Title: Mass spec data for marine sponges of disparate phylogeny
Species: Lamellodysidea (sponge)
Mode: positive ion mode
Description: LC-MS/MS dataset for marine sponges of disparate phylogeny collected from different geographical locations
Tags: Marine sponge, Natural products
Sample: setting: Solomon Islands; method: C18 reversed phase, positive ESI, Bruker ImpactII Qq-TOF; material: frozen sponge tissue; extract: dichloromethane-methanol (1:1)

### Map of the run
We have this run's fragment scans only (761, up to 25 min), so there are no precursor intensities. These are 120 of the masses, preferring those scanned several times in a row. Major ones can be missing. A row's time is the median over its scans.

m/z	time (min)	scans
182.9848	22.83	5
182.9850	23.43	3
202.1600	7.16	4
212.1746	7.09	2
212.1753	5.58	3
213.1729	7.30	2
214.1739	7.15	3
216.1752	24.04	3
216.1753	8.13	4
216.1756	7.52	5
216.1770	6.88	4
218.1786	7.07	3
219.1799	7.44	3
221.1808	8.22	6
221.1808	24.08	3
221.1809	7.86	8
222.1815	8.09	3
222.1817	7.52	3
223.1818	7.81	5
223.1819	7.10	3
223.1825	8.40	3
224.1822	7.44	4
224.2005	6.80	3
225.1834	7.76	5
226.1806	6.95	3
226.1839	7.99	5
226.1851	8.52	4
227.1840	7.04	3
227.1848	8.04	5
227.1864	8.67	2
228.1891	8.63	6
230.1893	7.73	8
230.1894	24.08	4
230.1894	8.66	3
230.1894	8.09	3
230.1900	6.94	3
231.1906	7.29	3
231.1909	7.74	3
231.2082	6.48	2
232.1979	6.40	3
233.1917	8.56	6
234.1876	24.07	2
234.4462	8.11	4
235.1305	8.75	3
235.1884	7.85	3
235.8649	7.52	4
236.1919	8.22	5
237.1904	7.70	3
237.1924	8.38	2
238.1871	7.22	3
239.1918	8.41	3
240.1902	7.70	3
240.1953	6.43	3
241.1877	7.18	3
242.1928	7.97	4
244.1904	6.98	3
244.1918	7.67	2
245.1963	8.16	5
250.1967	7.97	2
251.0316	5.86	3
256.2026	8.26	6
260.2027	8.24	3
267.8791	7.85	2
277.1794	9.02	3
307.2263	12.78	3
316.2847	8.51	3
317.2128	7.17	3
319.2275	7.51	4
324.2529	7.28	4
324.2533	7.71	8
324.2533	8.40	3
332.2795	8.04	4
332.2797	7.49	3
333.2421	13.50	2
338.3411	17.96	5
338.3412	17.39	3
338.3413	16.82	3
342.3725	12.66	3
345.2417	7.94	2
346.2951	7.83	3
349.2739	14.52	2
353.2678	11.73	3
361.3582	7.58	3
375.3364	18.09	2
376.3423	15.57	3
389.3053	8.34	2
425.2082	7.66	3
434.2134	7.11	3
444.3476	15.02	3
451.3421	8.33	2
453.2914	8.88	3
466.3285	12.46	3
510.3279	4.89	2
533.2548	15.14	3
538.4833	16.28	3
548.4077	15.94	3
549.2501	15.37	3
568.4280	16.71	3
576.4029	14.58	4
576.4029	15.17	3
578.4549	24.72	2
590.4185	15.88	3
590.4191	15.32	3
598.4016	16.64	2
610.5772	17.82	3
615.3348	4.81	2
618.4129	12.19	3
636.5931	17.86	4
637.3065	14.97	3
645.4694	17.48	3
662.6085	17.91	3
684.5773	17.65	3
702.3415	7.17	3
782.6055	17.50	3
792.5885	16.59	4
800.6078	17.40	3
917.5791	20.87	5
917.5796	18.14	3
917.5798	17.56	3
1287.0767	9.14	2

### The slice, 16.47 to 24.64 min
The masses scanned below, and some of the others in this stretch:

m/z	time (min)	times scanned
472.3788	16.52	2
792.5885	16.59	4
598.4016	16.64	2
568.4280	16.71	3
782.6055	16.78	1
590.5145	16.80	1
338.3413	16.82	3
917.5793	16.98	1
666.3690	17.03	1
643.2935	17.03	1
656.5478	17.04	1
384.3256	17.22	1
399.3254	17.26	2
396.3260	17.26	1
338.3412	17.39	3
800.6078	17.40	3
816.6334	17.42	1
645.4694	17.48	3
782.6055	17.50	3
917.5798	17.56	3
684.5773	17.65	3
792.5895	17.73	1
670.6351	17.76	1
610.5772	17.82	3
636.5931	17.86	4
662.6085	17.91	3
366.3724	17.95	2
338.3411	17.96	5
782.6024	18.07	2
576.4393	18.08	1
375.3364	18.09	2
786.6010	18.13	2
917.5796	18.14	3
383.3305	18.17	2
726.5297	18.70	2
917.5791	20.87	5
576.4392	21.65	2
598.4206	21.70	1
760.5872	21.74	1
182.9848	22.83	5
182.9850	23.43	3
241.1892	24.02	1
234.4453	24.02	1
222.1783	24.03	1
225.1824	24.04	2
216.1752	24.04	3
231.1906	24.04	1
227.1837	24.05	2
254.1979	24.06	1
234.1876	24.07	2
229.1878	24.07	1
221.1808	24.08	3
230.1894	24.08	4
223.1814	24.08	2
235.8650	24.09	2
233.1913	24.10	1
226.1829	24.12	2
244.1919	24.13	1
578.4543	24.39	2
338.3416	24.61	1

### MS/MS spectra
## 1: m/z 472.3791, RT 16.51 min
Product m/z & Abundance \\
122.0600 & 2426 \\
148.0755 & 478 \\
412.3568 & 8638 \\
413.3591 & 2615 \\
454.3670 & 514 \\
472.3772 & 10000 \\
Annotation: Best ion formula, uncertain: C30H50NO3+. Confidence 0.62.
Fragment ions: 472.3772: C30H50NO3+ (precursor) | 454.3670: C30H48NO2+ (H2O lost) | 412.3568: C28H46NO+ (C2H4O2 lost) | 148.0755: C9H10NO+ | 122.0600: C7H8NO+

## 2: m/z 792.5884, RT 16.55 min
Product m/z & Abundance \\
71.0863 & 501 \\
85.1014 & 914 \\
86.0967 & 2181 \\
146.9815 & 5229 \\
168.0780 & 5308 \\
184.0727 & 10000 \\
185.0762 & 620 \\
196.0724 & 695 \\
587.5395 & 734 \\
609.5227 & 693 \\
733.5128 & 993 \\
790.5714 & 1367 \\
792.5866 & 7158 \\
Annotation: Probably PC O-38:6, C46H82NO7P, as [M+H]+. Confidence 0.79.
Fragment ions: 792.5866: C46H83NO7P+ (precursor) | 587.5395: C39H71O3+ | 196.0724: C6H15NO4P+ | 184.0727: C5H15NO4P+ | 168.0780: C5H15NO3P+ | 86.0967: C5H12N+ | 85.1014: C6H13+ | 71.0863: C5H11+

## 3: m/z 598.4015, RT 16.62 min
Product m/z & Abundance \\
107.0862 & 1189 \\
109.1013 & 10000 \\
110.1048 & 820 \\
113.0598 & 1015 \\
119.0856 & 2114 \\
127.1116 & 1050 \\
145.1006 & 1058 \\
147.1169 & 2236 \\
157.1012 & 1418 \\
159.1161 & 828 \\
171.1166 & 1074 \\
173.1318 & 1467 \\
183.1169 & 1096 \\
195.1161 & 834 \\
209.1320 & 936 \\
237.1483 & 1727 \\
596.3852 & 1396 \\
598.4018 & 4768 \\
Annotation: Fragments with one fitting formula: 173.1318 C13H17+, 171.1166 C13H15+, 159.1161 C12H15+, 157.1012 C12H13+, 147.1169 C11H15+, 145.1006 C11H13+, 127.1116 C8H15O+, 119.0856 C9H11+, 113.0598 C6H9O2+, 109.1013 C8H13+. Formula candidates: C36H57NO4P+, score 0.13.

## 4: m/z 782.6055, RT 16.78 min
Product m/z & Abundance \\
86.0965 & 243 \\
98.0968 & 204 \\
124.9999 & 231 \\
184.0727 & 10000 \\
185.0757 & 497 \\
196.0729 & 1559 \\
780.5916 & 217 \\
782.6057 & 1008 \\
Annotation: Best ion formula, uncertain: C45H85NO7P+. Confidence 0.85.
Fragment ions: 782.6057: C45H85NO7P+ (precursor) | 196.0729: C6H15NO4P+ | 184.0727: C5H15NO4P+

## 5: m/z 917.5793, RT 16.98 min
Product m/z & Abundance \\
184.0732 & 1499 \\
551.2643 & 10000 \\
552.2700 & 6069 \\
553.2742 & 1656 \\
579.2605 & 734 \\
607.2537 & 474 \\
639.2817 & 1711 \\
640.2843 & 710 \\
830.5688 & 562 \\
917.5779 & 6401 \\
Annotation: Best ion formula, uncertain: C56H77N4O7+. Confidence 0.68.
Chance of each structure for C56H76N4O7 [M+H]+: C=Cc1c(C)c2cc3nc(c4c5nc(cc6[nH]c(cc1[nH]2)c(C)c6CC)C(C)=C5C(=O)OC4(OC)C(=O)OC)C(CCC(=O)OCC=C(C)CCCC(C)CCCC(C)CCCC(C)C)C3C (8%) | C=Cc1c2[nH]c(c1C)C=C1N=C(C(=C(O)C(=O)OC)C3=NC(=CC4=NC(=C2)C(C)=C4CC)C(C)=C3C(=O)OC)C(CCC(=O)OCC=C(C)CCCC(C)CCCC(C)CCCC(C)C)C1C (6%) | something else (86%)
Fragment ions: 917.5779: C56H77N4O7+ (precursor) | 639.2817: C36H39N4O7+ | 607.2537: C35H35N4O6+ | 579.2605: C34H35N4O5+ | 552.2700: C30H38N3O7+ | 551.2643: C33H35N4O4+

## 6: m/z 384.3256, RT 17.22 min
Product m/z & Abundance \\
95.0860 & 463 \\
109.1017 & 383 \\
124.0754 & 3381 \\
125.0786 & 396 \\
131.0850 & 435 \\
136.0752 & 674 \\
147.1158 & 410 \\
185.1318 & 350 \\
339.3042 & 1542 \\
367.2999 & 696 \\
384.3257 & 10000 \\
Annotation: Composition C26H42NO+; not identified further. Confidence 0.97.
Fragment ions: 384.3257: C26H42NO+ (precursor) | 367.2999: C26H39O+ (NH3 lost) | 339.3042: C25H39+ (CH3NO lost) | 185.1318: C14H17+ | 147.1158: C11H15+ | 136.0752: C8H10NO+ | 131.0850: C10H11+ | 124.0754: C7H10NO+ | 109.1017: C8H13+ | 95.0860: C7H11+

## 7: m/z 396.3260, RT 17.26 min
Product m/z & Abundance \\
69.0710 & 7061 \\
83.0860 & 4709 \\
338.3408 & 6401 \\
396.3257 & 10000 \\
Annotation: Best ion formula, uncertain: C27H42NO+. A better scan would help confirm this.

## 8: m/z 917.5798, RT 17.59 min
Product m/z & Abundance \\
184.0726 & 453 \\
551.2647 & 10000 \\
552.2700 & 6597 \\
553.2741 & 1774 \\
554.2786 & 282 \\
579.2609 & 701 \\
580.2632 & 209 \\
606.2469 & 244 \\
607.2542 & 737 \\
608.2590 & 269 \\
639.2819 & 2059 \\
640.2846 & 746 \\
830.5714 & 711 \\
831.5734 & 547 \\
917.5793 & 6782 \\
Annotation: Best ion formula, uncertain: C56H77N4O7+. Confidence 0.68.
Chance of each structure for C56H76N4O7 [M+H]+: C=Cc1c(C)c2cc3nc(c4c5nc(cc6[nH]c(cc1[nH]2)c(C)c6CC)C(C)=C5C(=O)OC4(OC)C(=O)OC)C(CCC(=O)OCC=C(C)CCCC(C)CCCC(C)CCCC(C)C)C3C (8%) | C=Cc1c2[nH]c(c1C)C=C1N=C(C(=C(O)C(=O)OC)C3=NC(=CC4=NC(=C2)C(C)=C4CC)C(C)=C3C(=O)OC)C(CCC(=O)OCC=C(C)CCCC(C)CCCC(C)CCCC(C)C)C1C (6%) | something else (86%)
Fragment ions: 917.5793: C56H77N4O7+ (precursor) | 830.5714: C55H76NO5+ (CHN3O2 lost) | 639.2819: C36H39N4O7+ | 607.2542: C35H35N4O6+ | 552.2700: C30H38N3O7+ | 551.2647: C33H35N4O4+

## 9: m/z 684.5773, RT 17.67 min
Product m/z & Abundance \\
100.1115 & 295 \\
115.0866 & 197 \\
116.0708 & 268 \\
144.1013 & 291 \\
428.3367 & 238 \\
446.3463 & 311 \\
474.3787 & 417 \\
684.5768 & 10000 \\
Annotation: Likely formula C40H77NO7 ([M+H]+, ion C40H78NO7+). Confidence 0.97. Likely class: Glycerolipids.
Fragment ions: 684.5768: C40H78NO7+ (precursor) | 474.3787: C26H52NO6+ | 446.3463: C24H48NO6+ | 428.3367: C24H46NO5+ | 144.1013: C7H14NO2+ | 116.0708: C5H10NO2+ | 100.1115: C6H14N+

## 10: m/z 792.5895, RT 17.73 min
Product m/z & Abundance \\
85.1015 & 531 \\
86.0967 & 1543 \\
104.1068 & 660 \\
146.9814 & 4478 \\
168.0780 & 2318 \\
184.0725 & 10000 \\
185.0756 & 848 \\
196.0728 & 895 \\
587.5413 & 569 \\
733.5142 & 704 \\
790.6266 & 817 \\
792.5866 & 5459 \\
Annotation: Probably PC O-38:6, C46H82NO7P, as [M+H]+. Confidence 0.86.
Fragment ions: 792.5866: C46H83NO7P+ (precursor) | 733.5142: C43H74O7P+ (C3H9N lost) | 196.0728: C6H15NO4P+ | 184.0725: C5H15NO4P+ | 168.0780: C5H15NO3P+ | 104.1068: C5H14NO+ | 86.0967: C5H12N+ | 85.1015: C6H13+

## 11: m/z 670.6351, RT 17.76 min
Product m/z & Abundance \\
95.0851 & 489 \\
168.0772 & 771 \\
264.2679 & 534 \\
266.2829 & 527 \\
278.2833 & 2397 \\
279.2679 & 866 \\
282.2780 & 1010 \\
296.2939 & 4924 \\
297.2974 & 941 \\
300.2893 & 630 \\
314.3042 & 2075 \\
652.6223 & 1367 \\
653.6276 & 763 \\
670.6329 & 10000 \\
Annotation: Probably Cer 41:0;O4, C41H83NO5, as [M+H]+. Confidence 0.84.
Fragment ions: 670.6329: C41H84NO5+ (precursor) | 652.6223: C41H82NO4+ (H2O lost) | 314.3042: C19H40NO2+ | 300.2893: C18H38NO2+ | 296.2939: C19H38NO+ | 282.2780: C18H36NO+ | 279.2679: C19H35O+ | 278.2833: C19H36N+ | 264.2679: C18H34N+ | 168.0772: C9H12O3+• | 95.0851: C7H11+

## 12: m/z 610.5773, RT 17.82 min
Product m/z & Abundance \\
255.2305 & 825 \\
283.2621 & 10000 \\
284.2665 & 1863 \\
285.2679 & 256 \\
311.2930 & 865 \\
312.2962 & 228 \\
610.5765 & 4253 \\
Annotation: Best ion formula, uncertain: C38H76NO4+. Confidence 0.82.
Chance of each structure for C38H76NO4 [M]+: bis(2-hexadecanoyloxyethyl)-dimethylazanium, CCCCCCCCCCCCCCCC(=O)OCC[N+](C)(C)CCOC(=O)CCCCCCCCCCCCCCC (36%) | something else (64%)
Fragment ions: 610.5765: C38H76NO4+ (precursor) | 311.2930: C20H39O2+ | 283.2621: C18H35O2+

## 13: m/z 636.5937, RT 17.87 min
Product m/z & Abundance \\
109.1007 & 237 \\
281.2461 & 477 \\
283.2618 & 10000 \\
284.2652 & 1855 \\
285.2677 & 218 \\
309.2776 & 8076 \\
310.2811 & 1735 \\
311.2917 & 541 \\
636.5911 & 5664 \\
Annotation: Likely formula C40H78NO4 ([M]+, ion C40H78NO4+). Confidence 0.87. Likely class: Fatty Acyls.
Chance of each structure for C40H78NO4 [M]+: CCCCCCCCC=CCCCCCCCC(=O)OCC[N+](C)(C)CCOC(=O)CCCCCCCCCCCCCCC (in silico) (21%) | something else (79%)
Fragment ions: 636.5911: C40H78NO4+ (precursor) | 309.2776: C20H37O2+ | 283.2618: C18H35O2+

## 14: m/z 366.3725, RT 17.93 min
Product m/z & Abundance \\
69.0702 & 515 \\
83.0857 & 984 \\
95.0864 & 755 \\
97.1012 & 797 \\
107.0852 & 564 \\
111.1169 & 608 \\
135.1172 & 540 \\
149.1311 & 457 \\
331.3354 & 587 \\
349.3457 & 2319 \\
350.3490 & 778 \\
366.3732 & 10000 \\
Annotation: Composition C24H48NO+; not identified further. Confidence 1.00.
Fragment ions: 366.3732: C24H48NO+ (precursor) | 349.3457: C24H45O+ (NH3 lost) | 331.3354: C24H43+ (H2O + NH3 lost) | 135.1172: C10H15+ | 111.1169: C8H15+ | 107.0852: C8H11+ | 97.1012: C7H13+ | 95.0864: C7H11+ | 83.0857: C6H11+ | 69.0702: C5H9+

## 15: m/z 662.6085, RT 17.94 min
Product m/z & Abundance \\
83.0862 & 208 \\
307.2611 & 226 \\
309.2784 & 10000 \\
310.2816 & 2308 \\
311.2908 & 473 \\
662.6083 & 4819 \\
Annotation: Tentatively dimethyl-bis[2-[(Z)-octadec-9-enoyl]oxyethyl]azanium, CCCCCCCCC=CCCCCCCCC(=O)OCC[N+](C)(C)CCOC(=O)CCCCCCCC=CCCCCCCCC or a related isomer (C42H80NO4, [M]+). Confidence 0.69.
Fragment ions: 662.6083: C42H80NO4+ (precursor) | 309.2784: C20H37O2+

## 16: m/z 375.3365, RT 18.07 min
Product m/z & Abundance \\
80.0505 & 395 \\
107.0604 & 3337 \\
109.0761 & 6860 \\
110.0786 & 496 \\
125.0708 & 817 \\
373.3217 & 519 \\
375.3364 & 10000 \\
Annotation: Composition C24H43N2O+; not identified further. Confidence 0.99.
Chance of each structure for C24H42N2O [M+H]+: N-(pyridin-3-ylmethyl)octadecanamide, CCCCCCCCCCCCCCCCCC(=O)NCc1cccnc1 (11%) | something else (89%)
Fragment ions: 375.3364: C24H43N2O+ (precursor) | 125.0708: C6H9N2O+ | 109.0761: C6H9N2+ | 107.0604: C6H7N2+

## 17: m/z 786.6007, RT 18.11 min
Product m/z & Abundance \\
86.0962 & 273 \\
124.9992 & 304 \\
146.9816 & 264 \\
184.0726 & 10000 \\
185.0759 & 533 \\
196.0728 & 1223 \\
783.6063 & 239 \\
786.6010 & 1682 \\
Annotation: Composition C44H85NO8P+; not identified further. Confidence 1.00. Likely class: Glycerophospholipids.
Fragment ions: 786.6010: C44H85NO8P+ (precursor) | 196.0728: C6H15NO4P+ | 184.0726: C5H15NO4P+

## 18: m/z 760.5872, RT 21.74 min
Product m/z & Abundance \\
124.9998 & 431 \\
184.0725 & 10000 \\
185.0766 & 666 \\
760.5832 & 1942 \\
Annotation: Likely formula C42H82NO8P ([M+H]+, ion C42H83NO8P+). Confidence 0.96. Likely class: Glycerophospholipids.
Fragment ions: 760.5832: C42H83NO8P+ (precursor) | 184.0725: C5H15NO4P+ | 124.9998: C2H6O4P+

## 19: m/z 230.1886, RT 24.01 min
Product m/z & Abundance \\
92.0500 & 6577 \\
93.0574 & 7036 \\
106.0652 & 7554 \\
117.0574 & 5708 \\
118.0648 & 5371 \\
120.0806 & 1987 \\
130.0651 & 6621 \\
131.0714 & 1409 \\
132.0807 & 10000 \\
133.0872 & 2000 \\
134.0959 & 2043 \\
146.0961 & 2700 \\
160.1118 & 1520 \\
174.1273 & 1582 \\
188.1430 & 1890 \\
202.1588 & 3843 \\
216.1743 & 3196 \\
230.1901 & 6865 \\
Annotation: Likely formula C16H23N ([M+H]+, ion C16H24N+). Confidence 0.78.
Fragment ions: 130.0651: C9H8N+ | 118.0648: C8H8N+ | 117.0574: C8H7N+• | 106.0652: C7H8N+ | 93.0574: C6H7N+• | 92.0500: C6H6N+

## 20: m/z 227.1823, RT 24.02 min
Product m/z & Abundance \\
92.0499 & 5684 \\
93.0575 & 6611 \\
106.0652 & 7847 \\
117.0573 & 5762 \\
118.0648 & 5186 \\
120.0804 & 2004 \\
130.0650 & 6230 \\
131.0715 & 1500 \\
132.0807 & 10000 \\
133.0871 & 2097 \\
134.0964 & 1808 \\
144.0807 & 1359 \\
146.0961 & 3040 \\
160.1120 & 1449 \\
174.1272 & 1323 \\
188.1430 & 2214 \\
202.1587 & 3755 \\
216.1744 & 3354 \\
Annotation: No confident match or formula.

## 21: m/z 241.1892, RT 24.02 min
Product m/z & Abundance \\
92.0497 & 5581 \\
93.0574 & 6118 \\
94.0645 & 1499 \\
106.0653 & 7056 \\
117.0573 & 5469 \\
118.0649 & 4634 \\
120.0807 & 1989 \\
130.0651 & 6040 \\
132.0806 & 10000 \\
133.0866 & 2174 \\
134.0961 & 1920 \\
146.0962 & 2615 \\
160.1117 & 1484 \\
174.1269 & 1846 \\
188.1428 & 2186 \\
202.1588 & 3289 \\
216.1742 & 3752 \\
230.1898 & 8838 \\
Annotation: Fragments with one fitting formula: 94.0645 C6H8N+.

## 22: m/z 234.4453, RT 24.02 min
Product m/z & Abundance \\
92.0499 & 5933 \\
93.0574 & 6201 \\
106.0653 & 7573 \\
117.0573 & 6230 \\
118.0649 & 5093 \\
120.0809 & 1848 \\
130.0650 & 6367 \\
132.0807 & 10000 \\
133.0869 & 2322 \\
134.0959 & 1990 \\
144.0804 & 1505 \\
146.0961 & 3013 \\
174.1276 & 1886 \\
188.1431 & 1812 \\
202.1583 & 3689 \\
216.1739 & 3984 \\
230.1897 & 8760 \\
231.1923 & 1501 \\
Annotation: Unassigned.

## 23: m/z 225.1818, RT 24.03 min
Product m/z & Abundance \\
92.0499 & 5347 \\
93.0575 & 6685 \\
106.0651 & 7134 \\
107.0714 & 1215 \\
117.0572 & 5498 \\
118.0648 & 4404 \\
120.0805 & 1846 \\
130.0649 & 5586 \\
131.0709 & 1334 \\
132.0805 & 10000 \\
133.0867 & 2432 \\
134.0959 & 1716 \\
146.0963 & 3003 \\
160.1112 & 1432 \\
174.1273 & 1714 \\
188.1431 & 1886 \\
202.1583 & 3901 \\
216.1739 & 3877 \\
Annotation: Unassigned.

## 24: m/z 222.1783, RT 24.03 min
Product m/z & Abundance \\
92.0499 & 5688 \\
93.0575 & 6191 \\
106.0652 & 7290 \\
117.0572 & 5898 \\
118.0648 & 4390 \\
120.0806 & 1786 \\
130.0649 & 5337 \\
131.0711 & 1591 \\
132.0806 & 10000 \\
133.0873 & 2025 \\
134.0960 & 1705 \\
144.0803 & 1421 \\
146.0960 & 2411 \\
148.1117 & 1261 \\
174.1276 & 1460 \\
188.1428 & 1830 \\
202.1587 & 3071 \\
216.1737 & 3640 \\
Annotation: No annotation.

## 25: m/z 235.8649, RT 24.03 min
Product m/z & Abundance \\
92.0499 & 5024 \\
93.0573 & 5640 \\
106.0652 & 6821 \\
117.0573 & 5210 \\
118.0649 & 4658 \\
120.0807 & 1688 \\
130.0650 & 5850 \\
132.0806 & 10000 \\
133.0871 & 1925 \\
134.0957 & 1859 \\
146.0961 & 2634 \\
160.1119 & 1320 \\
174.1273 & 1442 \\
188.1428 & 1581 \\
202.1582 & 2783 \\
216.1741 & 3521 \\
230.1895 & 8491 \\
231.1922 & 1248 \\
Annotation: No confident match or formula.

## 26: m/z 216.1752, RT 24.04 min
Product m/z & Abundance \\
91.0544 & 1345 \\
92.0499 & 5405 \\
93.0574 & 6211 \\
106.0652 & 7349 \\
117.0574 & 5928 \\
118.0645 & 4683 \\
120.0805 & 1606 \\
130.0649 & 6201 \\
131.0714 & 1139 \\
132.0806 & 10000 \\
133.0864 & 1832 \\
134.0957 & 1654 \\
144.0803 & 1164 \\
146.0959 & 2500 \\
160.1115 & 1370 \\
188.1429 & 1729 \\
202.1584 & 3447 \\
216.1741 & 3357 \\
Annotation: Likely formula C15H21N ([M+H]+, ion C15H22N+). Confidence 0.82.
Fragment ions: 130.0649: C9H8N+ (C6H14 lost) | 118.0645: C8H8N+ (C7H14 lost) | 117.0574: C8H7N+• | 106.0652: C7H8N+ | 93.0574: C6H7N+• | 92.0499: C6H6N+ | 91.0544: C7H7+

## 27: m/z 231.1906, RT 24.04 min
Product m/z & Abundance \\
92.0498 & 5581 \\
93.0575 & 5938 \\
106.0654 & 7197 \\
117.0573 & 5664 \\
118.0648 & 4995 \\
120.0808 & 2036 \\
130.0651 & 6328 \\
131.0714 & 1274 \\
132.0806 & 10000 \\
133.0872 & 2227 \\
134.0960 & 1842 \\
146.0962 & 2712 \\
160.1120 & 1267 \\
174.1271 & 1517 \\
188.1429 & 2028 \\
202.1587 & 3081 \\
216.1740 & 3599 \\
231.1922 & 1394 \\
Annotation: No confident match or formula.

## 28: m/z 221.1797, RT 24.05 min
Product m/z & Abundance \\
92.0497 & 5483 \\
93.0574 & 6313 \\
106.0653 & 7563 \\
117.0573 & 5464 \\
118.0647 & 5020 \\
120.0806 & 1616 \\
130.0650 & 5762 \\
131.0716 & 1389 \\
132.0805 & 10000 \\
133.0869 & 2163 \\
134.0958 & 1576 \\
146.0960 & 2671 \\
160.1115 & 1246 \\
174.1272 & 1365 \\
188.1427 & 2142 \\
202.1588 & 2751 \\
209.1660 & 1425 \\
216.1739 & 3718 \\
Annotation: Unassigned.

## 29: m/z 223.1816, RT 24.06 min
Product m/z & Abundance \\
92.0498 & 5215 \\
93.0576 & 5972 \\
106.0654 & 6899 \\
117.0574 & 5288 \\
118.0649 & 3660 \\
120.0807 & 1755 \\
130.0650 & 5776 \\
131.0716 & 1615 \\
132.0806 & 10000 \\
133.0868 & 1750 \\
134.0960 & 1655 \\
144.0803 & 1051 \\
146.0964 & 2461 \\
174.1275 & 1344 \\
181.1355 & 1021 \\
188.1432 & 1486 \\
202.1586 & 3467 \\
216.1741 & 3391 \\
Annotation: Precursor loses C3H6 to 181.1355. Fragments with one fitting formula: 106.0654 C7H8N+, 92.0498 C6H6N+.

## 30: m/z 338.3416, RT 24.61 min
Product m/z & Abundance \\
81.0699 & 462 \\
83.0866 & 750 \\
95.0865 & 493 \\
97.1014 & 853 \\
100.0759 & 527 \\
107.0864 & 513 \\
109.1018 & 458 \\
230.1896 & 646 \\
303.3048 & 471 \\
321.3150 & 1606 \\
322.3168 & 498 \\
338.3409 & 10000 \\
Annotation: Likely formula C22H43NO ([M+H]+, ion C22H44NO+). Confidence 0.92. Likely class: Fatty Acyls.
Fragment ions: 338.3409: C22H44NO+ (precursor) | 321.3150: C22H41O+ (NH3 lost) | 303.3048: C22H39+ (H2O + NH3 lost) | 109.1018: C8H13+ | 100.0759: C5H10NO+ | 97.1014: C7H13+ | 81.0699: C6H9+

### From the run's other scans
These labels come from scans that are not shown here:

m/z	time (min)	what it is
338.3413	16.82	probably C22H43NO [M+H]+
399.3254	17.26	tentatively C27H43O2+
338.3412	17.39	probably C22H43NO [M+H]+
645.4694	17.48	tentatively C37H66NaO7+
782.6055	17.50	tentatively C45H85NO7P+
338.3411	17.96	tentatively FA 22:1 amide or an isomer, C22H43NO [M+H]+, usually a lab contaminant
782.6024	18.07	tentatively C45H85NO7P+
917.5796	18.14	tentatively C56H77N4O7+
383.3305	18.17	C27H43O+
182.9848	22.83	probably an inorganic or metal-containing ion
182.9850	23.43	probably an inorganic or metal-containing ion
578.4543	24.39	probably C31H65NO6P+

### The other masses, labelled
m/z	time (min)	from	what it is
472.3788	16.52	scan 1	tentatively C30H50NO3+
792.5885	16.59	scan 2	likely PC O-38:6, C46H82NO7P [M+H]+
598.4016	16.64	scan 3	unlabelled
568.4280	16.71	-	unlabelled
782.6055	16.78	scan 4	tentatively C45H85NO7P+
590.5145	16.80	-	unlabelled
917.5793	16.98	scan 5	tentatively C56H77N4O7+
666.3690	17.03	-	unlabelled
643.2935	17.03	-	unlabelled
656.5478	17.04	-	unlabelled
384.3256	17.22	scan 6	C26H42NO+
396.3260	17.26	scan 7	tentatively C27H42NO+
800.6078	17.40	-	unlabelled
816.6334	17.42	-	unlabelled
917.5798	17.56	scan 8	tentatively C56H77N4O7+
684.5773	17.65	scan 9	probably C40H77NO7 [M+H]+
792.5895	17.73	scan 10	likely PC O-38:6, C46H82NO7P [M+H]+
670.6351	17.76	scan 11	likely Cer 41:0;O4, C41H83NO5 [M+H]+
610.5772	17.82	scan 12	tentatively C38H76NO4+
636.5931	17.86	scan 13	probably C40H78NO4 [M]+
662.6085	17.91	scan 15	tentatively dimethyl-bis[2-[(Z)-octadec-9-enoyl]oxyethyl]azanium or an isomer, C42H80NO4 [M]+, usually a lab contaminant
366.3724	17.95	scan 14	C24H48NO+
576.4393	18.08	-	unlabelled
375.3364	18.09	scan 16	C24H43N2O+
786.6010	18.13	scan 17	C44H85NO8P+
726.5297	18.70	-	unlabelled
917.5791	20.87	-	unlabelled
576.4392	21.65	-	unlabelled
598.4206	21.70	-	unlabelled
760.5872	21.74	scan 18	probably C42H82NO8P [M+H]+
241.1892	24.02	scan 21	unlabelled
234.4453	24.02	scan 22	unlabelled
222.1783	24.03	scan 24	unlabelled
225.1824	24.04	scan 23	unlabelled
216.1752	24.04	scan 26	probably C15H21N [M+H]+
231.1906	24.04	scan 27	unlabelled
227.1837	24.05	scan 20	unlabelled
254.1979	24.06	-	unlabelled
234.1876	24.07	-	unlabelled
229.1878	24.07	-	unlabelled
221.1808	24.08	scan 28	unlabelled
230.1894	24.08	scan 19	probably C16H23N [M+H]+
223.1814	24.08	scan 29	unlabelled
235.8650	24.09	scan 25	unlabelled
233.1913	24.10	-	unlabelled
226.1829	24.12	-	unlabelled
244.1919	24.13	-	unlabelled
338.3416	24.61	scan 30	probably C22H43NO [M+H]+